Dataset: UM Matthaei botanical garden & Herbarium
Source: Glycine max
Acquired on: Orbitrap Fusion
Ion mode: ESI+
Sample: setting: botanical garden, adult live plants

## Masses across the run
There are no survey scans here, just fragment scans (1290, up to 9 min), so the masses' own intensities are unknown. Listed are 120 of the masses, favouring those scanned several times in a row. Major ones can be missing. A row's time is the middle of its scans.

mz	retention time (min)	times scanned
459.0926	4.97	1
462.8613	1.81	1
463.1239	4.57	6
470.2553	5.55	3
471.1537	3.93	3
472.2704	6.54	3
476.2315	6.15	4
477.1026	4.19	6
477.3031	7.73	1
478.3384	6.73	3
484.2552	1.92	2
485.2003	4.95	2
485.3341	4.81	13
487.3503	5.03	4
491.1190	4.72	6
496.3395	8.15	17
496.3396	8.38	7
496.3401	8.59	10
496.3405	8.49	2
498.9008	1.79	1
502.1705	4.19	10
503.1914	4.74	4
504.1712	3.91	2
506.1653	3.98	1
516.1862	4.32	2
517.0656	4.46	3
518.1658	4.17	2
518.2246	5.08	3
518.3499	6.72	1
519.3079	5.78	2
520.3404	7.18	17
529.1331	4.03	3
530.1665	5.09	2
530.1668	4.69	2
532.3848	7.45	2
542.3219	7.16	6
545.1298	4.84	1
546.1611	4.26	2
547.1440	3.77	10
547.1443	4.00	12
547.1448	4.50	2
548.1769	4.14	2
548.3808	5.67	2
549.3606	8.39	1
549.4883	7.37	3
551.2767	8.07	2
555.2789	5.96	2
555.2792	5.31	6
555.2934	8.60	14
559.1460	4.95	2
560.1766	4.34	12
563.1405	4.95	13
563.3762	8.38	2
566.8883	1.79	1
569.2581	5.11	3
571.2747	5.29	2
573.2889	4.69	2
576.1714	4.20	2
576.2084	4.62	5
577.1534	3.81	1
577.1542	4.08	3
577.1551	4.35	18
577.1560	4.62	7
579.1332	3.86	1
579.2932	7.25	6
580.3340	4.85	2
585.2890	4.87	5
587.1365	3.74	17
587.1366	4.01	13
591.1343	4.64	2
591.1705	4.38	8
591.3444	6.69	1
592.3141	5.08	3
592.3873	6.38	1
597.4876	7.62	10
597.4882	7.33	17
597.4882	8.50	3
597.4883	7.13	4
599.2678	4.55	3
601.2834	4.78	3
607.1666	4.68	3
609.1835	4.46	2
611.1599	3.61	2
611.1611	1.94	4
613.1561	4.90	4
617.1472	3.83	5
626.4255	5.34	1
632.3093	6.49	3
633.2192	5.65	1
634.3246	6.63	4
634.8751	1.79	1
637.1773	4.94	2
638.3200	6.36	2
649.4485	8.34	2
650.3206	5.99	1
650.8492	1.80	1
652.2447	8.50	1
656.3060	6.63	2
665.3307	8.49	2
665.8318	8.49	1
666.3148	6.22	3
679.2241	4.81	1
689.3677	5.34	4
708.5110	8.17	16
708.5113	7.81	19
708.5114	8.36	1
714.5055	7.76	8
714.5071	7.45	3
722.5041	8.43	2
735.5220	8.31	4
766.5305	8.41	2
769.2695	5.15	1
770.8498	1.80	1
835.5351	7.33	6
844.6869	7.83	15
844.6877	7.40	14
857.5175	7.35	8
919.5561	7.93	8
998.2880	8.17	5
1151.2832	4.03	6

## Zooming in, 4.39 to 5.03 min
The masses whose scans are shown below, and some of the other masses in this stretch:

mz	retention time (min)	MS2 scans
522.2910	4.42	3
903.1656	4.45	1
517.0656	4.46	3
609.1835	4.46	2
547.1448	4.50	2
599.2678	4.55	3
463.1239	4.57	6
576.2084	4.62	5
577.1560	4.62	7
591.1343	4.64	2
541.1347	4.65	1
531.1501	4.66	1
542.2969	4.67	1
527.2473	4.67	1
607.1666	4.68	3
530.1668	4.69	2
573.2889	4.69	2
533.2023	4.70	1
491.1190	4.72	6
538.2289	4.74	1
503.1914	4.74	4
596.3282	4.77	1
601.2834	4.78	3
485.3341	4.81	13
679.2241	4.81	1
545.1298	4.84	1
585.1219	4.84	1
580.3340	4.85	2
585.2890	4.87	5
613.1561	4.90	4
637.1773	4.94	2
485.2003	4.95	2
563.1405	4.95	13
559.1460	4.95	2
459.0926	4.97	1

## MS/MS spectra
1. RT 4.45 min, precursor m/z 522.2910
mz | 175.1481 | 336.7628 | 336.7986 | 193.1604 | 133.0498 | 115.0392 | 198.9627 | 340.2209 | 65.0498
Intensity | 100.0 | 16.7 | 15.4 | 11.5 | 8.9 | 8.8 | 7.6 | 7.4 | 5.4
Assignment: Ion C24H44NO11+, likely [M+NH4]+ of C24H40O11; structure open. Estimated probability 0.71.
Assigned peaks: 115.0392 C5H7O3+ | 133.0498 C5H9O4+ | 175.1481 C13H19+
Candidates for C24H40O11 [M+NH4]+, with the chance of each: 4,7-Megastigmadiene-3,9-diol 9-[apiosyl-(1->6)-glucoside], CC1=CC(O)CC(C)(C)C1C=CC(C)OC1OC(COC2OCC(O)(CO)C2O)C(O)C(O)C1O, p=0.17 | none of these, p=0.83

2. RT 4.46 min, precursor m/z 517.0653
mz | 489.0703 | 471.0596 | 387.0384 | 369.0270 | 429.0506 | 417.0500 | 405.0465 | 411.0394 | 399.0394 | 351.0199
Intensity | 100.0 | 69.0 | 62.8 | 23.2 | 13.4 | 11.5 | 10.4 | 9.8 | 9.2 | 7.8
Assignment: Neutral losses: CO to 489.0703, CH2O2 to 471.0596.

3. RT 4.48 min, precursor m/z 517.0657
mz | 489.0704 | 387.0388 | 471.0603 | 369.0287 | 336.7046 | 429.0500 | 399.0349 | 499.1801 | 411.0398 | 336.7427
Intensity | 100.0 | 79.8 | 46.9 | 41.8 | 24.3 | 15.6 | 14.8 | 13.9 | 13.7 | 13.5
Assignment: Neutral losses: CO to 489.0704, CH2O2 to 471.0603. Tentative formulas, best first: C21H17N4O10S+, score 0.12.

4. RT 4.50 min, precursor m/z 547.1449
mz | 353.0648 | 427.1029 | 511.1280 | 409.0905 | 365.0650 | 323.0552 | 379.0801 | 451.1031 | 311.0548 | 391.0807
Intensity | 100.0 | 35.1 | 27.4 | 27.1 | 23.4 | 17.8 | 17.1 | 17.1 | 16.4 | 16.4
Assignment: Composition C26H27O13+; not identified further. Estimated probability 0.95.
Assigned peaks: 311.0548 C17H11O6+ | 323.0552 C18H11O6+ | 353.0648 C19H13O7+ | 365.0650 C20H13O7+ | 379.0801 C21H15O7+ | 409.0905 C22H17O8+ | 427.1029 C22H19O9+ | 451.1031 C24H19O9+

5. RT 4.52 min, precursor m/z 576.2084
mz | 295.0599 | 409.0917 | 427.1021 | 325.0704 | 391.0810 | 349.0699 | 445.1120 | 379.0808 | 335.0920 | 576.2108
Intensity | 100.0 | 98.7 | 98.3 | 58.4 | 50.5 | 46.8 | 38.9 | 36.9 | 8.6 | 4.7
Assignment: Tentative formulas, best first: C25H36N3NaO9P+, score 0.16.

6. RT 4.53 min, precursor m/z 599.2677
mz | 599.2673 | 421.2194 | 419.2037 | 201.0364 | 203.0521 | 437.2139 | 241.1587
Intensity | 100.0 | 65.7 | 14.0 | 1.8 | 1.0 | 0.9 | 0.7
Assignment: Composition C27H44NaO13+; not identified further. Estimated probability 0.96.
Assigned peaks: 419.2037 C21H32NaO7+ | 421.2194 C21H34NaO7+ | 599.2673 C27H44NaO13+ precursor

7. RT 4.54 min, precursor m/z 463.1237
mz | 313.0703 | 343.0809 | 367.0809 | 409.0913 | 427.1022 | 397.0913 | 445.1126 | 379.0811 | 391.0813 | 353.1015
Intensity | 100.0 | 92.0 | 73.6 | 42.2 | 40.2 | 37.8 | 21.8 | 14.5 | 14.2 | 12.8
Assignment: Composition C22H23O11+; not identified further. Estimated probability 1.00. Class: Flavonoids.
Assigned peaks: 313.0703 C17H13O6+ | 343.0809 C18H15O7+ | 353.1015 C20H17O6+ | 367.0809 C20H15O7+ | 379.0811 C21H15O7+ | 391.0813 C22H15O7+ | 397.0913 C21H17O8+ | 409.0913 C22H17O8+ | 427.1022 C22H19O9+ | 445.1126 C22H21O10+

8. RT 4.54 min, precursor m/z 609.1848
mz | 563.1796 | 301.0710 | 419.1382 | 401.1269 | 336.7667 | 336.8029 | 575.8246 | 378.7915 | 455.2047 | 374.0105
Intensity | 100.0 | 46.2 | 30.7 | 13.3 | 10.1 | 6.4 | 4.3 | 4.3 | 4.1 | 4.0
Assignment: Tentative composition C28H33O15+. A better scan would help confirm this.

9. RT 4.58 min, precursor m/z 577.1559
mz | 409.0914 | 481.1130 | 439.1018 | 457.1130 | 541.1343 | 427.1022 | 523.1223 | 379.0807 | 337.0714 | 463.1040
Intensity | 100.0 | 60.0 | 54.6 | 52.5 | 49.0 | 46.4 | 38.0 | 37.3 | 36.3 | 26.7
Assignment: Neutral losses: 2 H2O to 541.1343. Tentative formulas, best first: C28H25N4O10+, score 0.17.

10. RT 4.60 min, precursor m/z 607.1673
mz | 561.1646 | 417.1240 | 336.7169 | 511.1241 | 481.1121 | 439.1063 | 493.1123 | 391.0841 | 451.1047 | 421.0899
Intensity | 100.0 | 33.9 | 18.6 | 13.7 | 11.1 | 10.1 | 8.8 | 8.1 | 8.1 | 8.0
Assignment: Composition C28H31O15+; not identified further. A better scan would help confirm this.

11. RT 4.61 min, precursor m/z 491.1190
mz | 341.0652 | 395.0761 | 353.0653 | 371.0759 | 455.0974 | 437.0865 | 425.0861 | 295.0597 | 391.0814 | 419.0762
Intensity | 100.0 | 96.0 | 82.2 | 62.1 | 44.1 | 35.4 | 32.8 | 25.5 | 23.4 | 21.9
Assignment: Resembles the [M+H-H2O]+ spectrum of a known compound (O=C1c2c(O)cc(O)cc2OC(c2ccc(O)c(OC3OC(CO)C(O)C(O)C3O)c2)C1O, m/z 449.1078); the precursor differs by +C2H2O. That gives C23H23O12+. The formula is firmer than the structure.
Assigned peaks: 295.0597 C17H11O5+ | 341.0652 C18H13O7+ | 353.0653 C19H13O7+ | 371.0759 C19H15O8+ | 391.0814 C22H15O7+ | 395.0761 C21H15O8+ | 419.0762 C23H15O8+ | 425.0861 C22H17O9+ | 437.0865 C23H17O9+ | 455.0974 C23H19O10+

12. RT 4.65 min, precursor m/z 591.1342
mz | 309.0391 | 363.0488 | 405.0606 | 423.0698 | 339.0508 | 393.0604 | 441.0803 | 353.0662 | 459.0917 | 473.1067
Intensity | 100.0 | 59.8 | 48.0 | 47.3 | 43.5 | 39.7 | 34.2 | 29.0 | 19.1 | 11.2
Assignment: Ion C27H27O15+, likely [M+H]+ of C27H26O15; structure open. A better scan would help confirm this. Estimated probability 0.72.
Assigned peaks: 309.0391 C17H9O6+ | 339.0508 C18H11O7+ | 353.0662 C19H13O7+ | 363.0488 C20H11O7+ | 393.0604 C21H13O8+ | 423.0698 C22H15O9+ | 441.0803 C22H17O10+ | 459.0917 C22H19O11+ | 473.1067 C23H21O11+

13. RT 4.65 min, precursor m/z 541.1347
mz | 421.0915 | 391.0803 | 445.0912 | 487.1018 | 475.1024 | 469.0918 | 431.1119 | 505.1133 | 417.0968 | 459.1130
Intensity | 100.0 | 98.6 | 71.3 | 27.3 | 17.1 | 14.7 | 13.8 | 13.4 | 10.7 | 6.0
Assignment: Level 4: C27H25O12+.
Assigned peaks: 391.0803 C22H15O7+ | 417.0968 C24H17O7+ | 421.0915 C23H17O8+ | 431.1119 C25H19O7+ | 445.0912 C25H17O8+ | 469.0918 C27H17O8+ | 475.1024 C26H19O9+ | 487.1018 C27H19O9+ | 505.1133 C27H21O10+

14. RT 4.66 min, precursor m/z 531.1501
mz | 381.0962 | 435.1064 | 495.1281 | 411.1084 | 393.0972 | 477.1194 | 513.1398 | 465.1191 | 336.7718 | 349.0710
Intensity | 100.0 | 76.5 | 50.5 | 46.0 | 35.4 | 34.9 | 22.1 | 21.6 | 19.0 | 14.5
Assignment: Ion C26H27O12+, likely [M+H]+ of C26H26O12; structure open. Estimated probability 0.81.
Assigned peaks: 349.0710 C20H13O6+ | 381.0962 C21H17O7+ | 393.0972 C22H17O7+ | 411.1084 C22H19O8+ | 435.1064 C24H19O8+ | 465.1191 C25H21O9+ | 477.1194 C26H21O9+ | 495.1281 C26H23O10+ | 513.1398 C26H25O11+

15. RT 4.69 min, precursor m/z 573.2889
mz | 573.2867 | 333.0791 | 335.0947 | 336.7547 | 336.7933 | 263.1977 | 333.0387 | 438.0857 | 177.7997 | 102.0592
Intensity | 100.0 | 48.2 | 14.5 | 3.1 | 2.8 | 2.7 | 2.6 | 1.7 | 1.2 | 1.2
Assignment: Ion C26H46NaO12+, likely [M+Na]+ of C26H46O12; structure open. Estimated probability 0.95.
Assigned peaks: 263.1977 C15H28NaO2+ | 333.0791 C11H18NaO10+ | 335.0947 C11H20NaO10+ | 573.2867 C26H46NaO12+ precursor

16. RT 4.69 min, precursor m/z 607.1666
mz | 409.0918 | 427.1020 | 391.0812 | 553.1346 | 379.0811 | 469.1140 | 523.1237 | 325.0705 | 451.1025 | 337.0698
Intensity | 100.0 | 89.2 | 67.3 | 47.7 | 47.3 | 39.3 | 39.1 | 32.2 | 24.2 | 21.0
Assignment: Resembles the [M+H]+ spectrum of Isoschaftoside (O=c1cc(-c2ccc(O)cc2)oc2c(C3OC(CO)C(O)C(O)C3O)c(O)c(C3OCC(O)C(O)C3O)c(O)c12, m/z 565.1552); the precursor differs by +C2H2O. Formula C28H30O15, [M+H]+. Treat the relationship as a lead only.
Assigned peaks: 325.0705 C18H13O6+ | 337.0698 C19H13O6+ | 379.0811 C21H15O7+ | 409.0918 C22H17O8+ | 427.1020 C22H19O9+ | 469.1140 C24H21O10+ | 523.1237 C27H23O11+ | 553.1346 C28H25O12+

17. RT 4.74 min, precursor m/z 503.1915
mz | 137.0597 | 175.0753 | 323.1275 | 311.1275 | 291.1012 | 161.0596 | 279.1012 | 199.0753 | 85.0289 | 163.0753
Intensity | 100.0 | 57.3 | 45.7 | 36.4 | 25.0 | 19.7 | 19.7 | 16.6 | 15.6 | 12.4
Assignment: Composition C26H31O10+; not identified further. Estimated probability 1.00.
Assigned peaks: 85.0289 C4H5O2+ | 137.0597 C8H9O2+ | 161.0596 C10H9O2+ | 163.0753 C10H11O2+ | 175.0753 C11H11O2+ | 199.0753 C13H11O2+ | 279.1012 C18H15O3+ | 291.1012 C19H15O3+ | 311.1275 C19H19O4+ | 323.1275 C20H19O4+

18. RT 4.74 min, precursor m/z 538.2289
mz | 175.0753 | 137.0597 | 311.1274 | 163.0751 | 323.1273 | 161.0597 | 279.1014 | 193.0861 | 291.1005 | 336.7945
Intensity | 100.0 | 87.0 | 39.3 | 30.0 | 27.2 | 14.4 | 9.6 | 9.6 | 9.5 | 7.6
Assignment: [M+NH4]+ of C26H32O11; a weak lead is COc1cc(C2Oc3c(OC)cc(C=CCO)cc3C2COC2OC(CO)C(O)C(O)C2O)ccc1O or something close to it. Estimated probability 0.52.
Assigned peaks: 137.0597 C8H9O2+ | 161.0597 C10H9O2+ | 163.0751 C10H11O2+ | 175.0753 C11H11O2+ | 193.0861 C11H13O3+ | 279.1014 C18H15O3+ | 291.1005 C19H15O3+ | 311.1274 C19H19O4+

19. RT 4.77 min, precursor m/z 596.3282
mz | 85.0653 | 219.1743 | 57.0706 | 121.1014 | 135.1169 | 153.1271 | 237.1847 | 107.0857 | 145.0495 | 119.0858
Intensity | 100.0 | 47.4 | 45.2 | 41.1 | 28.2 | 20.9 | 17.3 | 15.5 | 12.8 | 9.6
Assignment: Tentative composition C27H50NO13+. Estimated probability 0.79.
Assigned peaks: 57.0706 C4H9+ | 85.0653 C5H9O+ | 107.0857 C8H11+ | 119.0858 C9H11+ | 121.1014 C9H13+ | 135.1169 C10H15+ | 145.0495 C6H9O4+ | 153.1271 C10H17O+ | 219.1743 C15H23O+ | 237.1847 C15H25O2+

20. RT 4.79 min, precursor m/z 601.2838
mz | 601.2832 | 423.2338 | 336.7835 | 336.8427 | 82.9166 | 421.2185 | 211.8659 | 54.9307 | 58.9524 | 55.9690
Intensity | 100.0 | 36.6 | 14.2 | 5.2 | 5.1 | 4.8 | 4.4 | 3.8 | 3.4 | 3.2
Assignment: Ion C27H46NaO13+, likely [M+Na]+ of C27H46O13; structure open. A better scan would help confirm this. Estimated probability 0.93.
Assigned peaks: 421.2185 C21H34NaO7+ | 423.2338 C21H36NaO7+ | 601.2832 C27H46NaO13+ precursor
Candidates for C27H46O13 [M+Na]+, with the chance of each: CC(=CCOC1OC(CO)C(O)C(O)C1O)CCC=C(C)C(O)CC=C(C)COC1OC(CO)C(O)C(O)C1O (in silico), p=0.12 | none of these, p=0.88

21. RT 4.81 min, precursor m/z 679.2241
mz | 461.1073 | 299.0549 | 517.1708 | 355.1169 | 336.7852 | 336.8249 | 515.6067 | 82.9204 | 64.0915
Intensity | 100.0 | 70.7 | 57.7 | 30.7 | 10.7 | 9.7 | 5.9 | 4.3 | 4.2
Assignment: Ion C32H39O16+, likely [M+H]+ of C32H38O16; structure open. Estimated probability 0.97.
Assigned peaks: 299.0549 C16H11O6+ | 355.1169 C20H19O6+ | 461.1073 C22H21O11+ | 517.1708 C26H29O11+

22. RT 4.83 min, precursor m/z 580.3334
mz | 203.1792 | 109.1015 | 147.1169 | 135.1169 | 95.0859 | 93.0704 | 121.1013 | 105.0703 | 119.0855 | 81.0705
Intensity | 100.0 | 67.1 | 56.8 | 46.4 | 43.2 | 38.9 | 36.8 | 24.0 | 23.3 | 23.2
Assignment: Ion C27H50NO12+, likely [M+NH4]+ of C27H46O12; structure open. Estimated probability 0.97. Class: Prenol lipids.
Assigned peaks: 81.0705 C6H9+ | 93.0704 C7H9+ | 95.0859 C7H11+ | 105.0703 C8H9+ | 109.1015 C8H13+ | 119.0855 C9H11+ | 121.1013 C9H13+ | 135.1169 C10H15+ | 147.1169 C11H15+ | 203.1792 C15H23+

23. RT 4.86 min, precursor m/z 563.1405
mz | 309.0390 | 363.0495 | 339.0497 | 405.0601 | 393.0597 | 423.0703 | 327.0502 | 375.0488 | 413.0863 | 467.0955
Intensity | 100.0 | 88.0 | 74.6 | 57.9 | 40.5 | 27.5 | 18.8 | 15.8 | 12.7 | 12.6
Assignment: Tentative composition C26H27O14+. Estimated probability 0.51.
Assigned peaks: 309.0390 C17H9O6+ | 327.0502 C17H11O7+ | 339.0497 C18H11O7+ | 413.0863 C21H17O9+ | 467.0955 C24H19O10+

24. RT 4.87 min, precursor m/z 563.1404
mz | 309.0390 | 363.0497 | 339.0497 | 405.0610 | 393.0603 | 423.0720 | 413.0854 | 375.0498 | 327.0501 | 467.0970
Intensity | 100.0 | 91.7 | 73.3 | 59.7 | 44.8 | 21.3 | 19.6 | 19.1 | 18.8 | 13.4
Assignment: Tentative composition C26H27O14+. Much of the strong signal is not assigned to this ion.

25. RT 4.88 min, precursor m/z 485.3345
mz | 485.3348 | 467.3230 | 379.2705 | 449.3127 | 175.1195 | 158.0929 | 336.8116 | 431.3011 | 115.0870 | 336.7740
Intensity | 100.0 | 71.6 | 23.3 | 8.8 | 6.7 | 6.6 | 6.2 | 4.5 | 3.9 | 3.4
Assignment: Ion C24H45N4O6+, likely [M+H]+ of C24H44N4O6; structure open. Estimated probability 0.72.
Assigned peaks: 115.0870 C5H11N2O+ | 158.0929 C6H12N3O2+ | 175.1195 C6H15N4O2+ | 379.2705 C20H35N4O3+ | 431.3011 C24H39N4O3+ | 449.3127 C24H41N4O4+ | 467.3230 C24H43N4O5+ | 485.3348 C24H45N4O6+ precursor

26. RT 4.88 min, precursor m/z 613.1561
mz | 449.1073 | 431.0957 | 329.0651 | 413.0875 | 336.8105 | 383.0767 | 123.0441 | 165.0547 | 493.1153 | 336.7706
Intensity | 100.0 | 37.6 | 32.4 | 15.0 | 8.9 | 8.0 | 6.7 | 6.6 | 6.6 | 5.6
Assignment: Ion C30H29O14+, likely [M+H]+ of C30H28O14; structure open. Estimated probability 0.98.
Assigned peaks: 123.0441 C7H7O2+ | 165.0547 C9H9O3+ | 329.0651 C17H13O7+ | 383.0767 C20H15O8+ | 413.0875 C21H17O9+ | 431.0957 C21H19O10+ | 449.1073 C21H21O11+ | 493.1153 C26H21O10+

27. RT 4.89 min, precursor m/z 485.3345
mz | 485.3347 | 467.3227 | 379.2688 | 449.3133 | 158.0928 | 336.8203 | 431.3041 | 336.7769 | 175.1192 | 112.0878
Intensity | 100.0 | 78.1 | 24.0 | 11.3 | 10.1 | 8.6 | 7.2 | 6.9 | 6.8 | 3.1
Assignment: Ion C24H45N4O6+, likely [M+H]+ of C24H44N4O6; structure open. Estimated probability 0.71.
Assigned peaks: 158.0928 C6H12N3O2+ | 175.1192 C6H15N4O2+ | 431.3041 C24H39N4O3+ | 449.3133 C24H41N4O4+ | 467.3227 C24H43N4O5+ | 485.3347 C24H45N4O6+ precursor

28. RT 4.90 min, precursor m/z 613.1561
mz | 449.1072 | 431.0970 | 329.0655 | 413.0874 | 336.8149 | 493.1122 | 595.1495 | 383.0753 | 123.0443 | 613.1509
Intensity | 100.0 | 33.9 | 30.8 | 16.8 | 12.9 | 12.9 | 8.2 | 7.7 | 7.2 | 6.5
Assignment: Ion C30H29O14+, likely [M+H]+ of C30H28O14; structure open. Estimated probability 0.98.
Assigned peaks: 123.0443 C7H7O2+ | 329.0655 C17H13O7+ | 383.0753 C20H15O8+ | 413.0874 C21H17O9+ | 431.0970 C21H19O10+ | 449.1072 C21H21O11+ | 493.1122 C26H21O10+ | 613.1509 C30H29O14+ precursor

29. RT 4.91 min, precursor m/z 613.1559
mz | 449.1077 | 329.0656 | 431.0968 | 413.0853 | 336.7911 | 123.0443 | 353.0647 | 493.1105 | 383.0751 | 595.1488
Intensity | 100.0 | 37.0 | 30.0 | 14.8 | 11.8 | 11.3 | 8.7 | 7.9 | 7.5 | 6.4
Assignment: Ion C30H29O14+, likely [M+H]+ of C30H28O14; structure open. Estimated probability 0.99.
Assigned peaks: 123.0443 C7H7O2+ | 329.0656 C17H13O7+ | 353.0647 C19H13O7+ | 383.0751 C20H15O8+ | 413.0853 C21H17O9+ | 431.0968 C21H19O10+ | 449.1077 C21H21O11+

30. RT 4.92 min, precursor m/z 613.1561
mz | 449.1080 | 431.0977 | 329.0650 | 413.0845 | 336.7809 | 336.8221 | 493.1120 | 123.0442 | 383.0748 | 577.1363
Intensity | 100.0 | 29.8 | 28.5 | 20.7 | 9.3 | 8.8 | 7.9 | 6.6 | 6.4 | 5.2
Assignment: Ion C30H29O14+, likely [M+H]+ of C30H28O14; structure open. Estimated probability 0.98.
Assigned peaks: 123.0442 C7H7O2+ | 329.0650 C17H13O7+ | 383.0748 C20H15O8+ | 431.0977 C21H19O10+ | 449.1080 C21H21O11+ | 493.1120 C26H21O10+ | 577.1363 C30H25O12+

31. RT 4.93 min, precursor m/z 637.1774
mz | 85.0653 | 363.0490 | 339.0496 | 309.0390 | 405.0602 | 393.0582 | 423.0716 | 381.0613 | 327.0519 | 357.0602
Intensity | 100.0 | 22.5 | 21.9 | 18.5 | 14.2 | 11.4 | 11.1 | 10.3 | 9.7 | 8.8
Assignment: Ion C29H33O16+, likely [M+H]+ of C29H32O16; structure open. A better scan would help confirm this. Estimated probability 0.87.
Assigned peaks: 85.0653 C5H9O+ | 309.0390 C17H9O6+ | 327.0519 C17H11O7+ | 339.0496 C18H11O7+ | 357.0602 C18H13O8+ | 381.0613 C20H13O8+

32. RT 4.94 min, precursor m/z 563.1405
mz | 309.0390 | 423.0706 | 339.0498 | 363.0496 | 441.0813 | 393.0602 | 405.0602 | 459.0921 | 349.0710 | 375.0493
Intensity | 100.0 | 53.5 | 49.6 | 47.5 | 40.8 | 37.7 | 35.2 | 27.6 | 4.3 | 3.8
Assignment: Tentative composition C26H27O14+. Estimated probability 0.51.
Assigned peaks: 309.0390 C17H9O6+ | 339.0498 C18H11O7+ | 349.0710 C20H13O6+ | 441.0813 C22H17O10+ | 459.0921 C22H19O11+

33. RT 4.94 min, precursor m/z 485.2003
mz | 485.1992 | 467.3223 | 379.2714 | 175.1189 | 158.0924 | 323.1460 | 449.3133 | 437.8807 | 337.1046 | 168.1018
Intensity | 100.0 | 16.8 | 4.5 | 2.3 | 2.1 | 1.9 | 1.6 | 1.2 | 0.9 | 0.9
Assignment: Tentative composition C23H33O11+. A better scan would help confirm this.

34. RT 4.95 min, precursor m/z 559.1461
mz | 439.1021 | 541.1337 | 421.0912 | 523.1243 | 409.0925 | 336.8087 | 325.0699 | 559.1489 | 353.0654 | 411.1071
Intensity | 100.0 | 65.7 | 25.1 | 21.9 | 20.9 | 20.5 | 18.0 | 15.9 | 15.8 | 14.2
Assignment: Tentative composition C27H27O13+. Estimated probability 0.81.
Assigned peaks: 325.0699 C18H13O6+ | 353.0654 C19H13O7+ | 409.0925 C22H17O8+ | 411.1071 C22H19O8+ | 421.0912 C23H17O8+ | 439.1021 C23H19O9+ | 523.1243 C27H23O11+ | 541.1337 C27H25O12+ | 559.1489 C27H27O13+ precursor

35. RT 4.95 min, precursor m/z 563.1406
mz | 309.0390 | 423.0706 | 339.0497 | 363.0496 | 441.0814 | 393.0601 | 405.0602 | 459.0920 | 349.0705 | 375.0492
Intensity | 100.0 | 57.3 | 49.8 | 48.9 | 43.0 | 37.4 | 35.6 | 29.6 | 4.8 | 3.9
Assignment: Tentative composition C26H27O14+. Estimated probability 0.51.
Assigned peaks: 309.0390 C17H9O6+ | 339.0497 C18H11O7+ | 349.0705 C20H13O6+ | 441.0814 C22H17O10+ | 459.0920 C22H19O11+

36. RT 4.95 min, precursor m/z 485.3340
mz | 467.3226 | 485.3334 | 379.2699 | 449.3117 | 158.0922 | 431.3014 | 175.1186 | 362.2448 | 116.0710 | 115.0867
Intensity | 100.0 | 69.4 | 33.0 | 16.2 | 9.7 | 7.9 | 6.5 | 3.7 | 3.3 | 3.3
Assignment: Ion C24H45N4O6+, likely [M+H]+ of C24H44N4O6; structure open. Estimated probability 0.73.
Assigned peaks: 158.0922 C6H12N3O2+ | 175.1186 C6H15N4O2+ | 379.2699 C20H35N4O3+ | 431.3014 C24H39N4O3+ | 449.3117 C24H41N4O4+ | 467.3226 C24H43N4O5+ | 485.3334 C24H45N4O6+ precursor

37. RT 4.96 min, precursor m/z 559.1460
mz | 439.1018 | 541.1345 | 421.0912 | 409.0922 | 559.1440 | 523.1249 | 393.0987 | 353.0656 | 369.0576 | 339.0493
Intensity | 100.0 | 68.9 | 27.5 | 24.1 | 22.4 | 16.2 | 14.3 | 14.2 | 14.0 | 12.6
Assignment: Tentative composition C27H27O13+. Estimated probability 0.81.
Assigned peaks: 339.0493 C18H11O7+ | 353.0656 C19H13O7+ | 393.0987 C22H17O7+ | 409.0922 C22H17O8+ | 421.0912 C23H17O8+ | 439.1018 C23H19O9+ | 523.1249 C27H23O11+ | 541.1345 C27H25O12+ | 559.1440 C27H27O13+ precursor

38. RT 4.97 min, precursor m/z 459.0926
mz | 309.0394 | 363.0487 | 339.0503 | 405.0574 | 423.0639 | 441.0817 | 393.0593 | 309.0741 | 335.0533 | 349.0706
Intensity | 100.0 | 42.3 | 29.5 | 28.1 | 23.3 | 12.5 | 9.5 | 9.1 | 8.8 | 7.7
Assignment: Ion C22H19O11+, likely [M+H]+ of C22H18O11; structure open. Estimated probability 0.77.
Assigned peaks: 309.0394 C17H9O6+ | 339.0503 C18H11O7+ | 349.0706 C20H13O6+ | 363.0487 C20H11O7+ | 393.0593 C21H13O8+ | 441.0817 C22H17O10+

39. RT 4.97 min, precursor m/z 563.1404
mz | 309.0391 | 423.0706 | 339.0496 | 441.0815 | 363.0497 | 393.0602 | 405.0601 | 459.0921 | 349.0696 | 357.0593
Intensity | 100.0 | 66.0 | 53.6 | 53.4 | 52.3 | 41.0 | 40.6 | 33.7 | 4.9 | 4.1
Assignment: Tentative composition C26H27O14+. Estimated probability 0.51.
Assigned peaks: 309.0391 C17H9O6+ | 339.0496 C18H11O7+ | 349.0696 C20H13O6+ | 357.0593 C18H13O8+ | 441.0815 C22H17O10+ | 459.0921 C22H19O11+

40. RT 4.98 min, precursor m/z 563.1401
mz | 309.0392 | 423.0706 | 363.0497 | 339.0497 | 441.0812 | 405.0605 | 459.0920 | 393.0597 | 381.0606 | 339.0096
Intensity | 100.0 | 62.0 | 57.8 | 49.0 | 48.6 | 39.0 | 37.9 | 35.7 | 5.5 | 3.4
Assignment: Tentative composition C26H27O14+. Estimated probability 0.51.
Assigned peaks: 309.0392 C17H9O6+ | 339.0497 C18H11O7+ | 381.0606 C20H13O8+ | 441.0812 C22H17O10+ | 459.0920 C22H19O11+

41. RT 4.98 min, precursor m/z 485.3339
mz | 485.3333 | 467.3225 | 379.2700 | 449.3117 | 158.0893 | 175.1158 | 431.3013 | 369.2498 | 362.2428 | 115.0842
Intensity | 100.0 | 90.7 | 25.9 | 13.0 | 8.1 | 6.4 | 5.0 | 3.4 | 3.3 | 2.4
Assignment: Ion C24H45N4O6+, likely [M+H]+ of C24H44N4O6; structure open. Estimated probability 0.73.
Assigned peaks: 379.2700 C20H35N4O3+ | 431.3013 C24H39N4O3+ | 449.3117 C24H41N4O4+ | 467.3225 C24H43N4O5+ | 485.3333 C24H45N4O6+ precursor

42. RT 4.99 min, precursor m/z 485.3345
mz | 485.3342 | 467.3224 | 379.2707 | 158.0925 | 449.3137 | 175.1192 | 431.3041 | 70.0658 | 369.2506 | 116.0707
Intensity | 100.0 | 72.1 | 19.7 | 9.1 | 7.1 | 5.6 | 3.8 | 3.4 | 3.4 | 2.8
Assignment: Ion C24H45N4O6+, likely [M+H]+ of C24H44N4O6; structure open. Estimated probability 0.72.
Assigned peaks: 70.0658 C4H8N+ | 158.0925 C6H12N3O2+ | 175.1192 C6H15N4O2+ | 369.2506 C18H33N4O4+ | 379.2707 C20H35N4O3+ | 431.3041 C24H39N4O3+ | 449.3137 C24H41N4O4+ | 467.3224 C24H43N4O5+ | 485.3342 C24H45N4O6+ precursor

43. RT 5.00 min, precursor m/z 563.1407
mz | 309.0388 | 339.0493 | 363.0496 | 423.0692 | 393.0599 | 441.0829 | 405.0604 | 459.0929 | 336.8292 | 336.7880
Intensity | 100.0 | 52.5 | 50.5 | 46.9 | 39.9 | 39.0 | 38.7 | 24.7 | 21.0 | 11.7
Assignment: Tentative composition C26H27O14+. Estimated probability 0.51.
Assigned peaks: 309.0388 C17H9O6+ | 339.0493 C18H11O7+ | 441.0829 C22H17O10+ | 459.0929 C22H19O11+

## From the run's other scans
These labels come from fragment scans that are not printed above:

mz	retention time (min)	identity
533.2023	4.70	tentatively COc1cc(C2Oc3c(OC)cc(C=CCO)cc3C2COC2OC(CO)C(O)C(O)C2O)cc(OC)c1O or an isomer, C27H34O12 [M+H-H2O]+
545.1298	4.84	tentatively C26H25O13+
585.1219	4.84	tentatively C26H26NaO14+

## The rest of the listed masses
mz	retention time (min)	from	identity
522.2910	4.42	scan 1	probably C24H40O11 [M+NH4]+
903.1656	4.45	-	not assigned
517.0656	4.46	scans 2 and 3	not assigned
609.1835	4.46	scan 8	tentatively C28H33O15+
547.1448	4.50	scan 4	C26H27O13+
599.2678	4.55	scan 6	C27H44NaO13+
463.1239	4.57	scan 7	C22H23O11+
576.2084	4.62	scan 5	not assigned
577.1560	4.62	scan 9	not assigned
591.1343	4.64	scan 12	probably C27H26O15 [M+H]+
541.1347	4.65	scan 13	C27H25O12+
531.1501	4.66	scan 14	probably C26H26O12 [M+H]+
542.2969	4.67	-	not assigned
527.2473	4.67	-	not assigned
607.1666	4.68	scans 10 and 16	probably C28H30O15 [M+H]+
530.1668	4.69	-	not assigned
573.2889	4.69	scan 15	probably C26H46O12 [M+Na]+
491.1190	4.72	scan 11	C23H23O12+
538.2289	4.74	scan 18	tentatively COc1cc(C2Oc3c(OC)cc(C=CCO)cc3C2COC2OC(CO)C(O)C(O)C2O)ccc1O or an isomer, C26H32O11 [M+NH4]+
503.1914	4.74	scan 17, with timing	probably [M+H-H2O]+ of the molecule that gives 538.2289 (C26H32O11)
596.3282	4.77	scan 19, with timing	probably [M+NH4]+ of the molecule that gives 601.2834 (C27H46O13)
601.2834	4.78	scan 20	probably C27H46O13 [M+Na]+
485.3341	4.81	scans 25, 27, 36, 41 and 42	probably C24H44N4O6 [M+H]+
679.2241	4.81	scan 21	probably C32H38O16 [M+H]+
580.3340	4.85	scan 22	probably C27H46O12 [M+NH4]+
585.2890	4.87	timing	probably [M+Na]+ of the molecule that gives 580.3340 (C27H46O12)
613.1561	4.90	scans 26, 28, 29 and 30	probably C30H28O14 [M+H]+
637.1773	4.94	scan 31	probably C29H32O16 [M+H]+
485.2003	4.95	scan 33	tentatively C23H33O11+
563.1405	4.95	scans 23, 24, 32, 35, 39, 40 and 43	tentatively C26H27O14+
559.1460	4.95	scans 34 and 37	tentatively C27H27O13+
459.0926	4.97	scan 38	probably C22H18O11 [M+H]+

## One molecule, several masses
- At 4.74 min, 2 masses probably come from one molecule, tentatively COc1cc(C2Oc3c(OC)cc(C=CCO)cc3C2COC2OC(CO)C(O)C(O)C2O)ccc1O or an isomer (C26H32O11): 538.2289 [M+NH4]+ and 503.1914 [M+H-H2O]+.
- At 4.78 min, 2 masses probably come from one molecule, C27H46O13: 601.2834 [M+Na]+ and 596.3282 [M+NH4]+.
- At 4.85 min, 2 masses probably come from one molecule, C27H46O12: 580.3340 [M+NH4]+ and 585.2890 [M+Na]+.